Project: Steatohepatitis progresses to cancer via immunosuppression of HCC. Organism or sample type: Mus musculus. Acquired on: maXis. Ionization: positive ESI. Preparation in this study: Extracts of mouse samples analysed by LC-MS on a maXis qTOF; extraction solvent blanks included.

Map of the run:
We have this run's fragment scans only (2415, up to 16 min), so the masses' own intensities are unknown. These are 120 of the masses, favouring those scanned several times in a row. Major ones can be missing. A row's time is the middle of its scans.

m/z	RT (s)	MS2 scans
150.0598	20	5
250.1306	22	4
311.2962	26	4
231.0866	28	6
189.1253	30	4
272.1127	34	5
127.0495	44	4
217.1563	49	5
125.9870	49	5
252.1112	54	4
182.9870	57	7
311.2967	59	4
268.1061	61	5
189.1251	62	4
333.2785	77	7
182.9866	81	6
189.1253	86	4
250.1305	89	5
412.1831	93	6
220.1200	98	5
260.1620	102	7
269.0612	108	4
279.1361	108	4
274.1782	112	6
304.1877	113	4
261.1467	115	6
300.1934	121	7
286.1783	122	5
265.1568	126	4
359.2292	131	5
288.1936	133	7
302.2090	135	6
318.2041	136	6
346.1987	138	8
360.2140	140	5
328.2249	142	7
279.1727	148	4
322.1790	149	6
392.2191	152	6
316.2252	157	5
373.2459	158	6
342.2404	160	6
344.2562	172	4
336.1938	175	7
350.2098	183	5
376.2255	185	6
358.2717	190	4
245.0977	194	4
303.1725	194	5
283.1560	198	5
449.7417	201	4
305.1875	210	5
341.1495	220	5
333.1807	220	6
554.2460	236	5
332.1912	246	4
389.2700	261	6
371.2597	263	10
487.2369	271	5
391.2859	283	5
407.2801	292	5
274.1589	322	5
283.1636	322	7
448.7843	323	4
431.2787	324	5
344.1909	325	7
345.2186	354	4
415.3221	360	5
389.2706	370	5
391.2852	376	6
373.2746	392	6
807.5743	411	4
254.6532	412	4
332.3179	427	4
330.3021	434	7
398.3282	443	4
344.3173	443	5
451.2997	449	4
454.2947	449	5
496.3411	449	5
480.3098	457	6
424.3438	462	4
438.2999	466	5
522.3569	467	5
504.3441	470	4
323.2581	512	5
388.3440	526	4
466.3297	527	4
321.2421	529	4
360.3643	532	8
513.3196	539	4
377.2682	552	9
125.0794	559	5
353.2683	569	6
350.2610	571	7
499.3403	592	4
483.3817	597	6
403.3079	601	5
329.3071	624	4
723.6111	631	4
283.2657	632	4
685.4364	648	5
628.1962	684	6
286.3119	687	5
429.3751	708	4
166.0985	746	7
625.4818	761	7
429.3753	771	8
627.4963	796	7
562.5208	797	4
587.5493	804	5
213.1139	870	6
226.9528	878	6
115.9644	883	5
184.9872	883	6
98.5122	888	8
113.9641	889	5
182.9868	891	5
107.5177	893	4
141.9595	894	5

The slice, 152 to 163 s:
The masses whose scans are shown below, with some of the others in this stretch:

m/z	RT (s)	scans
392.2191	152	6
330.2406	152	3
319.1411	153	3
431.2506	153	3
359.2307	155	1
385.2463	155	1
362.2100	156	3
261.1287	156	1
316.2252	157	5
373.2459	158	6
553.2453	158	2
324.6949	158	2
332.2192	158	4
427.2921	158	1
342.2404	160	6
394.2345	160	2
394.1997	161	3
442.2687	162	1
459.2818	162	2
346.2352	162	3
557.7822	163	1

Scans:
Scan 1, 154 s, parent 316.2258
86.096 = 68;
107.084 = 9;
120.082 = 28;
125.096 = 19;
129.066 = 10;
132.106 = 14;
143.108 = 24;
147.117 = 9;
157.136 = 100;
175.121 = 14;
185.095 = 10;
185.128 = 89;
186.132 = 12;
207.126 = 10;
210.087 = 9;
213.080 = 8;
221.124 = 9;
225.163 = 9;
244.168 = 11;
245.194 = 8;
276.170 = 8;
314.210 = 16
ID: Likely formula C15H29N3O4 ([M+H]+, ion C15H30N3O4+). This scan alone may not settle the call.
Candidates for C15H29N3O4 [M+H]+, with the chance of each:
Leu-Ala-Leu, CC(C)CC(N)C(=O)NC(C)C(=O)NC(CC(C)C)C(=O)O 0.11
Ala-Ile-Ile, CCC(C)C(NC(=O)C(NC(=O)C(C)N)C(C)CC)C(=O)O 0.05
Ala-Leu-Leu, CC(C)CC(NC(=O)C(CC(C)C)NC(=O)C(C)N)C(=O)O 0.04
Ala-Ile-Leu, CCC(C)C(NC(=O)C(C)N)C(=O)NC(CC(C)C)C(=O)O 0.03
Ala-Leu-Ile, CCC(C)C(NC(=O)C(CC(C)C)NC(=O)C(C)N)C(=O)O 0.03
other 0.74
Peak assignments:
m/z 185.128 C9H17N2O2+
m/z 147.117 C11H15+
m/z 143.108 C8H15O2+
m/z 129.066 C5H9N2O2+
m/z 125.096 C8H13O+
m/z 120.082 C8H10N+
m/z 107.084 C8H11+
m/z 86.096 C5H12N+

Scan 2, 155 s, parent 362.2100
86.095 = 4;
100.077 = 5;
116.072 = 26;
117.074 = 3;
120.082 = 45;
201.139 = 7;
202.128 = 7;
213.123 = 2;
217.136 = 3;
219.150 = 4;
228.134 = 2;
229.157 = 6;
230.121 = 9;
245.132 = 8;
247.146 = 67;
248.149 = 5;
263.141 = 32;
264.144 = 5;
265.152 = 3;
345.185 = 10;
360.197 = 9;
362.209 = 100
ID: Tentatively Val-Phe-Pro, CC(C)C(N)C(=O)NC(Cc1ccccc1)C(=O)N1CCCC1C(=O)O or a related isomer (C19H27N3O4, [M+H]+). Likely class: Carboxylic acids and derivatives.
Peak assignments:
m/z 362.209 precursor
m/z 265.152 C14H21N2O3+ loss of C5H7NO
m/z 247.146 C14H19N2O2+
m/z 219.150 C13H19N2O+
m/z 201.139 C13H17N2+
m/z 120.082 C8H10N+
m/z 116.072 C5H10NO2+
m/z 100.077 C5H10NO+
m/z 86.095 C5H12N+

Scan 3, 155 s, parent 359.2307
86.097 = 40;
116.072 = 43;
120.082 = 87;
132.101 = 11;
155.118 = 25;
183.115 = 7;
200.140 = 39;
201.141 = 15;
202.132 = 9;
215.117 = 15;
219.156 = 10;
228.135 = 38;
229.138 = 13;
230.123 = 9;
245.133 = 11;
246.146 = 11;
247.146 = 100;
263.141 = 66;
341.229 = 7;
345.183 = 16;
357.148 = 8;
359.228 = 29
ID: Likely formula C16H30N4O5 ([M+H]+, ion C16H31N4O5+). This scan alone may not settle the call.
Peak assignments:
m/z 359.228 precursor
m/z 263.141 C14H19N2O3+
m/z 247.146 C14H19N2O2+
m/z 246.146 C10H20N3O4+
m/z 228.135 C10H18N3O3+
m/z 215.117 C13H15N2O+
m/z 200.140 C9H18N3O2+
m/z 183.115 C14H15+
m/z 155.118 C8H15N2O+
m/z 132.101 C6H14NO2+
m/z 120.082 C8H10N+
m/z 116.072 C5H10NO2+
m/z 86.097 C5H12N+

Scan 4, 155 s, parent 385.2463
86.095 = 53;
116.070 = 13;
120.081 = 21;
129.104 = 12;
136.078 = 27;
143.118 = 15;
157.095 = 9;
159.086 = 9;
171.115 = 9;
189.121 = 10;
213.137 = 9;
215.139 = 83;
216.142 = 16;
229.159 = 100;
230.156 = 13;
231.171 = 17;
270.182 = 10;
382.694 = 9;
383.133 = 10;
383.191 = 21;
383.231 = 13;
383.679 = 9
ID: Likely formula C18H32N4O5 ([M+H]+, ion C18H33N4O5+).
Peak assignments:
m/z 270.182 C13H24N3O3+
m/z 231.171 C11H23N2O3+
m/z 230.156 C15H20NO+
m/z 229.159 C16H21O+
m/z 215.139 C10H19N2O3+
m/z 189.121 C8H17N2O3+
m/z 171.115 C13H15+
m/z 159.086 C5H11N4O2+
m/z 157.095 C7H13N2O2+
m/z 143.118 C7H15N2O+
m/z 120.081 C8H10N+
m/z 116.070 C5H10NO2+
m/z 86.095 C5H12N+

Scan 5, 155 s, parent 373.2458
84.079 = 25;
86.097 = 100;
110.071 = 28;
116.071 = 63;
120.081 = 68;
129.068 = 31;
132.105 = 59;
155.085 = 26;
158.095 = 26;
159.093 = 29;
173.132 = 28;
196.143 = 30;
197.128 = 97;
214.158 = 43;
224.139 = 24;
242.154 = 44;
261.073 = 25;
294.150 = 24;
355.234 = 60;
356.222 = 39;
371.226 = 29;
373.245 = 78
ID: Best ion formula, uncertain: C17H33N4O5+. This scan alone may not settle the call.
Candidates for C17H32N4O5 [M+H]+, with the chance of each:
Leu-Gln-Leu, CC(C)CC(N)C(=O)NC(CCC(N)=O)C(=O)NC(CC(C)C)C(=O)O 0.05
Ile-Gln-Ile, CCC(C)C(N)C(=O)NC(CCC(N)=O)C(=O)NC(C(=O)O)C(C)CC 0.05
Gln-Ile-Leu, CCC(C)C(NC(=O)C(N)CCC(N)=O)C(=O)NC(CC(C)C)C(=O)O 0.04
Leu-Gln-Ile, CCC(C)C(NC(=O)C(CCC(N)=O)NC(=O)C(N)CC(C)C)C(=O)O 0.04
Ile-Gln-Leu, CCC(C)C(N)C(=O)NC(CCC(N)=O)C(=O)NC(CC(C)C)C(=O)O 0.04
other 0.78
Peak assignments:
m/z 373.245 precursor
m/z 355.234 C17H31N4O4+ loss of H2O
m/z 242.154 C16H20NO+
m/z 224.139 C11H18N3O2+
m/z 214.158 C15H20N+
m/z 197.128 C10H17N2O2+
m/z 196.143 C10H18N3O+
m/z 173.132 C13H17+
m/z 158.095 C11H12N+
m/z 155.085 C12H11+
m/z 120.081 C8H10N+
m/z 116.071 C5H10NO2+
m/z 110.071 C5H8N3+
m/z 86.097 C5H12N+
m/z 84.079 C5H10N+

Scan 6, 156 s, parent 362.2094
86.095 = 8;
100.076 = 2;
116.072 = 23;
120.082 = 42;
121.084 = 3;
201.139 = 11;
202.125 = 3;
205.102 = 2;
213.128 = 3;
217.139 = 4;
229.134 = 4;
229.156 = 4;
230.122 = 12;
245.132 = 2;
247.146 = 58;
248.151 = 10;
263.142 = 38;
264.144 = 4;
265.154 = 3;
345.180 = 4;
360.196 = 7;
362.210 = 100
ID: Tentatively Val-Phe-Pro, CC(C)C(N)C(=O)NC(Cc1ccccc1)C(=O)N1CCCC1C(=O)O or a related isomer (C19H27N3O4, [M+H]+). Likely class: Carboxylic acids and derivatives.
Peak assignments:
m/z 362.210 precursor
m/z 345.180 C19H25N2O4+ loss of NH3
m/z 265.154 C14H21N2O3+ loss of C5H7NO
m/z 247.146 C14H19N2O2+
m/z 229.156 C11H21N2O3+
m/z 229.134 C14H17N2O+
m/z 213.128 C15H17O+
m/z 205.102 C16H13+
m/z 201.139 C13H17N2+
m/z 120.082 C8H10N+
m/z 116.072 C5H10NO2+
m/z 100.076 C5H10NO+
m/z 86.095 C5H12N+

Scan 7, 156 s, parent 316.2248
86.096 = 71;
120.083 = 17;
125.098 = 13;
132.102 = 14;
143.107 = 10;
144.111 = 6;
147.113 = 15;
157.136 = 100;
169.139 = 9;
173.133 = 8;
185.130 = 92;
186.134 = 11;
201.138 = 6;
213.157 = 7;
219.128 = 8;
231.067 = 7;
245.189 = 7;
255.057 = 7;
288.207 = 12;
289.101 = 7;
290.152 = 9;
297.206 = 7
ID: Likely formula C15H29N3O4 ([M+H]+, ion C15H30N3O4+). This scan alone may not settle the call.
Candidates for C15H29N3O4 [M+H]+, with the chance of each:
Leu-Ala-Leu, CC(C)CC(N)C(=O)NC(C)C(=O)NC(CC(C)C)C(=O)O 0.11
Ala-Ile-Ile, CCC(C)C(NC(=O)C(NC(=O)C(C)N)C(C)CC)C(=O)O 0.05
Ala-Leu-Leu, CC(C)CC(NC(=O)C(CC(C)C)NC(=O)C(C)N)C(=O)O 0.04
Ala-Ile-Leu, CCC(C)C(NC(=O)C(C)N)C(=O)NC(CC(C)C)C(=O)O 0.03
Ala-Leu-Ile, CCC(C)C(NC(=O)C(CC(C)C)NC(=O)C(C)N)C(=O)O 0.03
other 0.74
Peak assignments:
m/z 201.138 C13H17N2+
m/z 173.133 C13H17+
m/z 147.113 C6H15N2O2+
m/z 143.107 C8H15O2+
m/z 132.102 C6H14NO2+
m/z 86.096 C5H12N+

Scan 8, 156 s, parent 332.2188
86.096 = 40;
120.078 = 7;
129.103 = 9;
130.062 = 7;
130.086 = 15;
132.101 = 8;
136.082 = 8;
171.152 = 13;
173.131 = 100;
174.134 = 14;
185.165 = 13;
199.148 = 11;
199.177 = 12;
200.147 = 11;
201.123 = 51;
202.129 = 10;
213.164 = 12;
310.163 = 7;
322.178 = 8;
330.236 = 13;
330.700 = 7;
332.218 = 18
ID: Best ion formula, uncertain: C15H30N3O5+. This scan alone may not settle the call.
Candidates for C15H29N3O5 [M+H]+, with the chance of each:
Ser-Ile-Ile, CCC(C)C(NC(=O)C(NC(=O)C(N)CO)C(C)CC)C(=O)O 0.10
Ser-Ile-Leu, CCC(C)C(NC(=O)C(N)CO)C(=O)NC(CC(C)C)C(=O)O 0.09
Ser-Leu-Leu, CC(C)CC(NC(=O)C(CC(C)C)NC(=O)C(N)CO)C(=O)O 0.08
Ser-Leu-Ile, CCC(C)C(NC(=O)C(CC(C)C)NC(=O)C(N)CO)C(=O)O 0.06
Thr-Val-Leu, CC(C)CC(NC(=O)C(NC(=O)C(N)C(C)O)C(C)C)C(=O)O 0.04
other 0.63
Peak assignments:
m/z 332.218 precursor
m/z 201.123 C9H17N2O3+
m/z 185.165 C10H21N2O+
m/z 173.131 C13H17+
m/z 132.101 C6H14NO2+
m/z 130.086 C6H12NO2+
m/z 129.103 C6H13N2O+
m/z 86.096 C5H12N+

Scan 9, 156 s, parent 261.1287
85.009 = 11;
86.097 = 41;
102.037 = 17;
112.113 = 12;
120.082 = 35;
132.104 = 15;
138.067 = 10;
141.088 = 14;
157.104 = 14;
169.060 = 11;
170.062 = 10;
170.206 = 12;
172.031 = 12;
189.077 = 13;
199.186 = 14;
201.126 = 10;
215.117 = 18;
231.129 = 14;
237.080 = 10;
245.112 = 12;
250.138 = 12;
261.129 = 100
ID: Best ion formula, uncertain: C11H21N2O3S+. This scan alone may not settle the call.

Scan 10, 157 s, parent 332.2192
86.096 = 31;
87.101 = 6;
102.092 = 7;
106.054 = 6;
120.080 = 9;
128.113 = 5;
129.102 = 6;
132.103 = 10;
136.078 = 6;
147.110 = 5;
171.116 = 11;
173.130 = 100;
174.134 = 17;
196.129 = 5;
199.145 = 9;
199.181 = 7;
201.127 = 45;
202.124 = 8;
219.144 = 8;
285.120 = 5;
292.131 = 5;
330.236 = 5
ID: Likely formula C15H29N3O5 ([M+H]+, ion C15H30N3O5+). Much of the strong signal is not assigned to this ion.

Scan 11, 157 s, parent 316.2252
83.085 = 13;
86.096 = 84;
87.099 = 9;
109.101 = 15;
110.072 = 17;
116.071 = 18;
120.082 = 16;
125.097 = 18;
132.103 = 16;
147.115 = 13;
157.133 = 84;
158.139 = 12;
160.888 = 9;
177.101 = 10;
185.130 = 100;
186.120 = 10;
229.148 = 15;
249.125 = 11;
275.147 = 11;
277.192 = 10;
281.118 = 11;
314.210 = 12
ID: Best ion formula, uncertain: C15H30N3O4+. This scan alone may not settle the call.
Candidates for C15H29N3O4 [M+H]+, with the chance of each:
Leu-Ala-Leu, CC(C)CC(N)C(=O)NC(C)C(=O)NC(CC(C)C)C(=O)O 0.10
Ala-Ile-Ile, CCC(C)C(NC(=O)C(NC(=O)C(C)N)C(C)CC)C(=O)O 0.05
Ala-Leu-Leu, CC(C)CC(NC(=O)C(CC(C)C)NC(=O)C(C)N)C(=O)O 0.03
Ala-Ile-Leu, CCC(C)C(NC(=O)C(C)N)C(=O)NC(CC(C)C)C(=O)O 0.03
Ala-Leu-Ile, CCC(C)C(NC(=O)C(CC(C)C)NC(=O)C(C)N)C(=O)O 0.03
other 0.76
Peak assignments:
m/z 185.130 C9H17N2O2+
m/z 157.133 C8H17N2O+
m/z 132.103 C6H14NO2+
m/z 125.097 C8H13O+
m/z 120.082 C8H10N+
m/z 116.071 C5H10NO2+
m/z 110.072 C5H8N3+
m/z 109.101 C8H13+
m/z 86.096 C5H12N+
m/z 83.085 C6H11+

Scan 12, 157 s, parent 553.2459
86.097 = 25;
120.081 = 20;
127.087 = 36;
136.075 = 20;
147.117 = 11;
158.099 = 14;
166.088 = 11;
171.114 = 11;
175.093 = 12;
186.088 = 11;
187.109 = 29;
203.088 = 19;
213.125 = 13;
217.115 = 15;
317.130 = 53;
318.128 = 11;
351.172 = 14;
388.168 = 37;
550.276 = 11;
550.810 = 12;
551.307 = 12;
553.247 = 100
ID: Level 4: C20H36N6O12 | [M+H]+.
Peak assignments:
m/z 553.247 precursor
m/z 351.172 C14H27N2O8+
m/z 317.130 C8H21N4O9+
m/z 213.125 C10H17N2O3+
m/z 187.109 C8H15N2O3+
m/z 186.088 C7H12N3O3+
m/z 171.114 C8H15N2O2+
m/z 166.088 C9H12NO2+
m/z 147.117 C11H15+
m/z 136.075 C8H10NO+
m/z 127.087 C6H11N2O+
m/z 120.081 C8H10N+
m/z 86.097 C5H12N+

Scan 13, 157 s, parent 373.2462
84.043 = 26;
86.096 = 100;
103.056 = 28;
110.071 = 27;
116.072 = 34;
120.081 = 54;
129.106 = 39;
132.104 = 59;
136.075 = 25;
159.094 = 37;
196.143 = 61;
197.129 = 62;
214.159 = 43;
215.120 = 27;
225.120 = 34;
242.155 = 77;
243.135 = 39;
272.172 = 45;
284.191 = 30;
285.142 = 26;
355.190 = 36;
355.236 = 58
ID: Mass differences fit H2O to 355.236. By mass alone: 116.072 C5H10NO2+, 86.096 C5H12N+. Often a marker: 86.096 (leucine or isoleucine immonium); isomers are possible. No formula scored well. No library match.

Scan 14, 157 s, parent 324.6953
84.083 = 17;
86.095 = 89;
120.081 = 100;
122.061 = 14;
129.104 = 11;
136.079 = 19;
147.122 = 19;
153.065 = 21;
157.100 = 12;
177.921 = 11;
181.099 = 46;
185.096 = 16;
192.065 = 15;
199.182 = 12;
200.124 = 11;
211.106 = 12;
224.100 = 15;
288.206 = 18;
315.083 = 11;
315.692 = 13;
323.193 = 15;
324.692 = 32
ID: By mass alone: 86.095 C5H12N+. Often a marker: 86.095 (leucine or isoleucine immonium); isomers are possible. No formula scored well. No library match.

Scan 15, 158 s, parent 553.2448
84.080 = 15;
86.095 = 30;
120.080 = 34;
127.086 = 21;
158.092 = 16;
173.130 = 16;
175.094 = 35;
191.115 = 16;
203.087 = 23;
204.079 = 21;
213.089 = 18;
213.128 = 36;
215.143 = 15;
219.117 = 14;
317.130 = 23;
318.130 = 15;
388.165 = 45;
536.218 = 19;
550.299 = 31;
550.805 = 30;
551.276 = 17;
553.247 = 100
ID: Mass differences fit NH3 to 536.218. By mass alone: 86.095 C5H12N+, 84.080 C5H10N+. Often a marker: 86.095 (leucine or isoleucine immonium), 84.080 (lysine or pipecolate immonium); isomers are possible. Tentative formulas, best first: C32H33N4O5+ 0.14. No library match.

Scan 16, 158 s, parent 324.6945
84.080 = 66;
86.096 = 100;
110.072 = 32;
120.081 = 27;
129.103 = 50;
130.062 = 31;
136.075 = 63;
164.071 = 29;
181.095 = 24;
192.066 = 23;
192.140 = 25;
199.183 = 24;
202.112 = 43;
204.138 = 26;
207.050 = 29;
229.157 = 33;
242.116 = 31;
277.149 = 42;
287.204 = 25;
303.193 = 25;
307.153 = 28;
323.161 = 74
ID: By mass alone: 86.096 C5H12N+, 84.080 C5H10N+. Often a marker: 86.096 (leucine or isoleucine immonium), 84.080 (lysine or pipecolate immonium); isomers are possible. No formula scored well. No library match.

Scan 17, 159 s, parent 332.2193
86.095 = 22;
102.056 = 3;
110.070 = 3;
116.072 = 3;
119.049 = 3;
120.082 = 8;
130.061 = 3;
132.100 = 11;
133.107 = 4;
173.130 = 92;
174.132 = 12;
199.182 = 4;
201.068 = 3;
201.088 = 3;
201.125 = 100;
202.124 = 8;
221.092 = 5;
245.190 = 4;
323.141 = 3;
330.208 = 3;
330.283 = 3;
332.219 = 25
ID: Likely formula C15H29N3O5 ([M+H]+, ion C15H30N3O5+). Likely class: Carboxylic acids and derivatives.
Candidates for C15H29N3O5 [M+H]+, with the chance of each:
Ser-Leu-Leu, CC(C)CC(NC(=O)C(CC(C)C)NC(=O)C(N)CO)C(=O)O 0.23
Ser-Leu-Ile, CCC(C)C(NC(=O)C(CC(C)C)NC(=O)C(N)CO)C(=O)O 0.09
Ser-Ile-Leu, CCC(C)C(NC(=O)C(N)CO)C(=O)NC(CC(C)C)C(=O)O 0.07
Ser-Ile-Ile, CCC(C)C(NC(=O)C(NC(=O)C(N)CO)C(C)CC)C(=O)O 0.05
other 0.56
Peak assignments:
m/z 332.219 precursor
m/z 202.124 C13H16NO+
m/z 173.130 C8H17N2O2+
m/z 132.100 C6H14NO2+
m/z 120.082 C8H10N+
m/z 86.095 C5H12N+

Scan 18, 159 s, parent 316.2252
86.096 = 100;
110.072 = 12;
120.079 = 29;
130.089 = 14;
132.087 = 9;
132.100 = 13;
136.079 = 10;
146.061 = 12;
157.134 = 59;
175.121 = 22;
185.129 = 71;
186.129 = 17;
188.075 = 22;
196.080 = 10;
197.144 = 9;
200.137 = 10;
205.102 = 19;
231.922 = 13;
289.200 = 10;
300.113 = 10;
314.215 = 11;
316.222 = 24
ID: Best ion formula, uncertain: C15H30N3O4+. This scan alone may not settle the call.
Candidates for C15H29N3O4 [M+H]+, with the chance of each:
Leu-Ala-Leu, CC(C)CC(N)C(=O)NC(C)C(=O)NC(CC(C)C)C(=O)O 0.10
Ala-Ile-Ile, CCC(C)C(NC(=O)C(NC(=O)C(C)N)C(C)CC)C(=O)O 0.05
Ala-Leu-Leu, CC(C)CC(NC(=O)C(CC(C)C)NC(=O)C(C)N)C(=O)O 0.03
Ala-Ile-Leu, CCC(C)C(NC(=O)C(C)N)C(=O)NC(CC(C)C)C(=O)O 0.03
Ala-Leu-Ile, CCC(C)C(NC(=O)C(CC(C)C)NC(=O)C(C)N)C(=O)O 0.03
other 0.76
Peak assignments:
m/z 186.129 C13H16N+
m/z 185.129 C9H17N2O2+
m/z 157.134 C8H17N2O+
m/z 146.061 C9H8NO+
m/z 110.072 C5H8N3+
m/z 86.096 C5H12N+

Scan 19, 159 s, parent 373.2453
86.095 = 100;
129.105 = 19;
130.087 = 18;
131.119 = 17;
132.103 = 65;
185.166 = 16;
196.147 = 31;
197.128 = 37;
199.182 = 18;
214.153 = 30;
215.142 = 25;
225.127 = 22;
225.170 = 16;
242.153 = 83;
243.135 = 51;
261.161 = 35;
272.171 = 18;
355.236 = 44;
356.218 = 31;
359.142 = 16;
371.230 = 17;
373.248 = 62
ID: Likely formula C17H32N4O5 ([M+H]+, ion C17H33N4O5+).
Peak assignments:
m/z 373.248 precursor
m/z 356.218 C17H30N3O5+ loss of NH3
m/z 355.236 C17H31N4O4+ loss of H2O
m/z 261.161 C15H21N2O2+
m/z 243.135 C11H19N2O4+
m/z 242.153 C16H20NO+
m/z 225.170 C11H21N4O+
m/z 215.142 C15H19O+
m/z 214.153 C10H20N3O2+
m/z 199.182 C11H23N2O+
m/z 197.128 C10H17N2O2+
m/z 185.166 C10H21N2O+
m/z 132.103 C6H14NO2+
m/z 131.119 C6H15N2O+
m/z 130.087 C6H12NO2+
m/z 86.095 C5H12N+

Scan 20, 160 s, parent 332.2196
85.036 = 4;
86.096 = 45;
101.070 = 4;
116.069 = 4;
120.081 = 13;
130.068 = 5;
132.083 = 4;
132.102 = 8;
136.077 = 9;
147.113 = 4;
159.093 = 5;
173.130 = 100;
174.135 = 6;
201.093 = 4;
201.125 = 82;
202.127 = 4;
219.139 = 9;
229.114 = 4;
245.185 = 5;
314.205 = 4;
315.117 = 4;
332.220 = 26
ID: Likely formula C15H29N3O5 ([M+H]+, ion C15H30N3O5+). Likely class: Carboxylic acids and derivatives.
Candidates for C15H29N3O5 [M+H]+, with the chance of each:
Ser-Leu-Leu, CC(C)CC(NC(=O)C(CC(C)C)NC(=O)C(N)CO)C(=O)O 0.23
Ser-Leu-Ile, CCC(C)C(NC(=O)C(CC(C)C)NC(=O)C(N)CO)C(=O)O 0.09
Ser-Ile-Leu, CCC(C)C(NC(=O)C(N)CO)C(=O)NC(CC(C)C)C(=O)O 0.07
Ser-Ile-Ile, CCC(C)C(NC(=O)C(NC(=O)C(N)CO)C(C)CC)C(=O)O 0.05
other 0.56
Peak assignments:
m/z 332.220 precursor
m/z 245.185 C12H25N2O3+ loss of C3H5NO2
m/z 219.139 C14H19O2+
m/z 173.130 C8H17N2O2+
m/z 147.113 C6H15N2O2+
m/z 136.077 C8H10NO+
m/z 132.102 C6H14NO2+
m/z 120.081 C8H10N+
m/z 86.096 C5H12N+

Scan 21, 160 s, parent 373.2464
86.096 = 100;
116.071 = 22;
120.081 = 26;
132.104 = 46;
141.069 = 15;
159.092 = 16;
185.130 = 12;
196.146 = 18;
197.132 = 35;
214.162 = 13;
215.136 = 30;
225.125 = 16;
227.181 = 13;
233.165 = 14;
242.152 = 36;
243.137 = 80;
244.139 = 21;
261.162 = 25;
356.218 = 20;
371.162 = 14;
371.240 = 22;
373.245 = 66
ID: Likely formula C17H32N4O5 ([M+H]+, ion C17H33N4O5+).
Peak assignments:
m/z 373.245 precursor
m/z 356.218 C17H30N3O5+ loss of NH3
m/z 261.162 C15H21N2O2+
m/z 233.165 C14H21N2O+
m/z 197.132 C15H17+
m/z 185.130 C9H17N2O2+
m/z 159.092 C10H11N2+
m/z 141.069 C11H9+
m/z 120.081 C8H10N+
m/z 116.071 C5H10NO2+
m/z 86.096 C5H12N+

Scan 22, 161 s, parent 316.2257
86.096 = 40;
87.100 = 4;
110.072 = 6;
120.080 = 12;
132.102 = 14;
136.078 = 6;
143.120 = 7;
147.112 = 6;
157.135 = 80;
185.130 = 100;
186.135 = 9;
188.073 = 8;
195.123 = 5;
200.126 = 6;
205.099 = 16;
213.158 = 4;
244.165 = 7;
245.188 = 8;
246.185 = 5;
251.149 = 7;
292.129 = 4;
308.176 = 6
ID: Likely formula C15H29N3O4 ([M+H]+, ion C15H30N3O4+).
Peak assignments:
m/z 244.165 C11H22N3O3+ loss of C4H8O
m/z 213.158 C11H21N2O2+
m/z 200.126 C10H18NO3+
m/z 185.130 C9H17N2O2+
m/z 157.135 C8H17N2O+
m/z 147.112 C6H15N2O2+
m/z 132.102 C6H14NO2+
m/z 120.080 C8H10N+
m/z 110.072 C5H8N3+
m/z 86.096 C5H12N+

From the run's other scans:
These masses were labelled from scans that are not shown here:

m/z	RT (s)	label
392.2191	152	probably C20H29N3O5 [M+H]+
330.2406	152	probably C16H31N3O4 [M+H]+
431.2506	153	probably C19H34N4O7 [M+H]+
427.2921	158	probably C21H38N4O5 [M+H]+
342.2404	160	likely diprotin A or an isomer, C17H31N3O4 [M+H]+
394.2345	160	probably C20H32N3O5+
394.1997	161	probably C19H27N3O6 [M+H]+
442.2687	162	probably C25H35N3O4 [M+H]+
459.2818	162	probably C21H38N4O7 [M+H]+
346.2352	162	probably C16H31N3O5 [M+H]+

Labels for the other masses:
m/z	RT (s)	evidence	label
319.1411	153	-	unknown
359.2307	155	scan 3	probably C16H30N4O5 [M+H]+
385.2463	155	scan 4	probably C18H32N4O5 [M+H]+
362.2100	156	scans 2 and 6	tentatively Val-Phe-Pro or an isomer, C19H27N3O4 [M+H]+
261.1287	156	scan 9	tentatively C11H21N2O3S+
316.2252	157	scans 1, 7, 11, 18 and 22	probably C15H29N3O4 [M+H]+
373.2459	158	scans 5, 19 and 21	probably C17H32N4O5 [M+H]+
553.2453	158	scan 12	probably C20H36N6O12 [M+H]+
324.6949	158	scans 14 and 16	unknown
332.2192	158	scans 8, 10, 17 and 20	probably C15H29N3O5 [M+H]+ (the spectrum may be mixed)
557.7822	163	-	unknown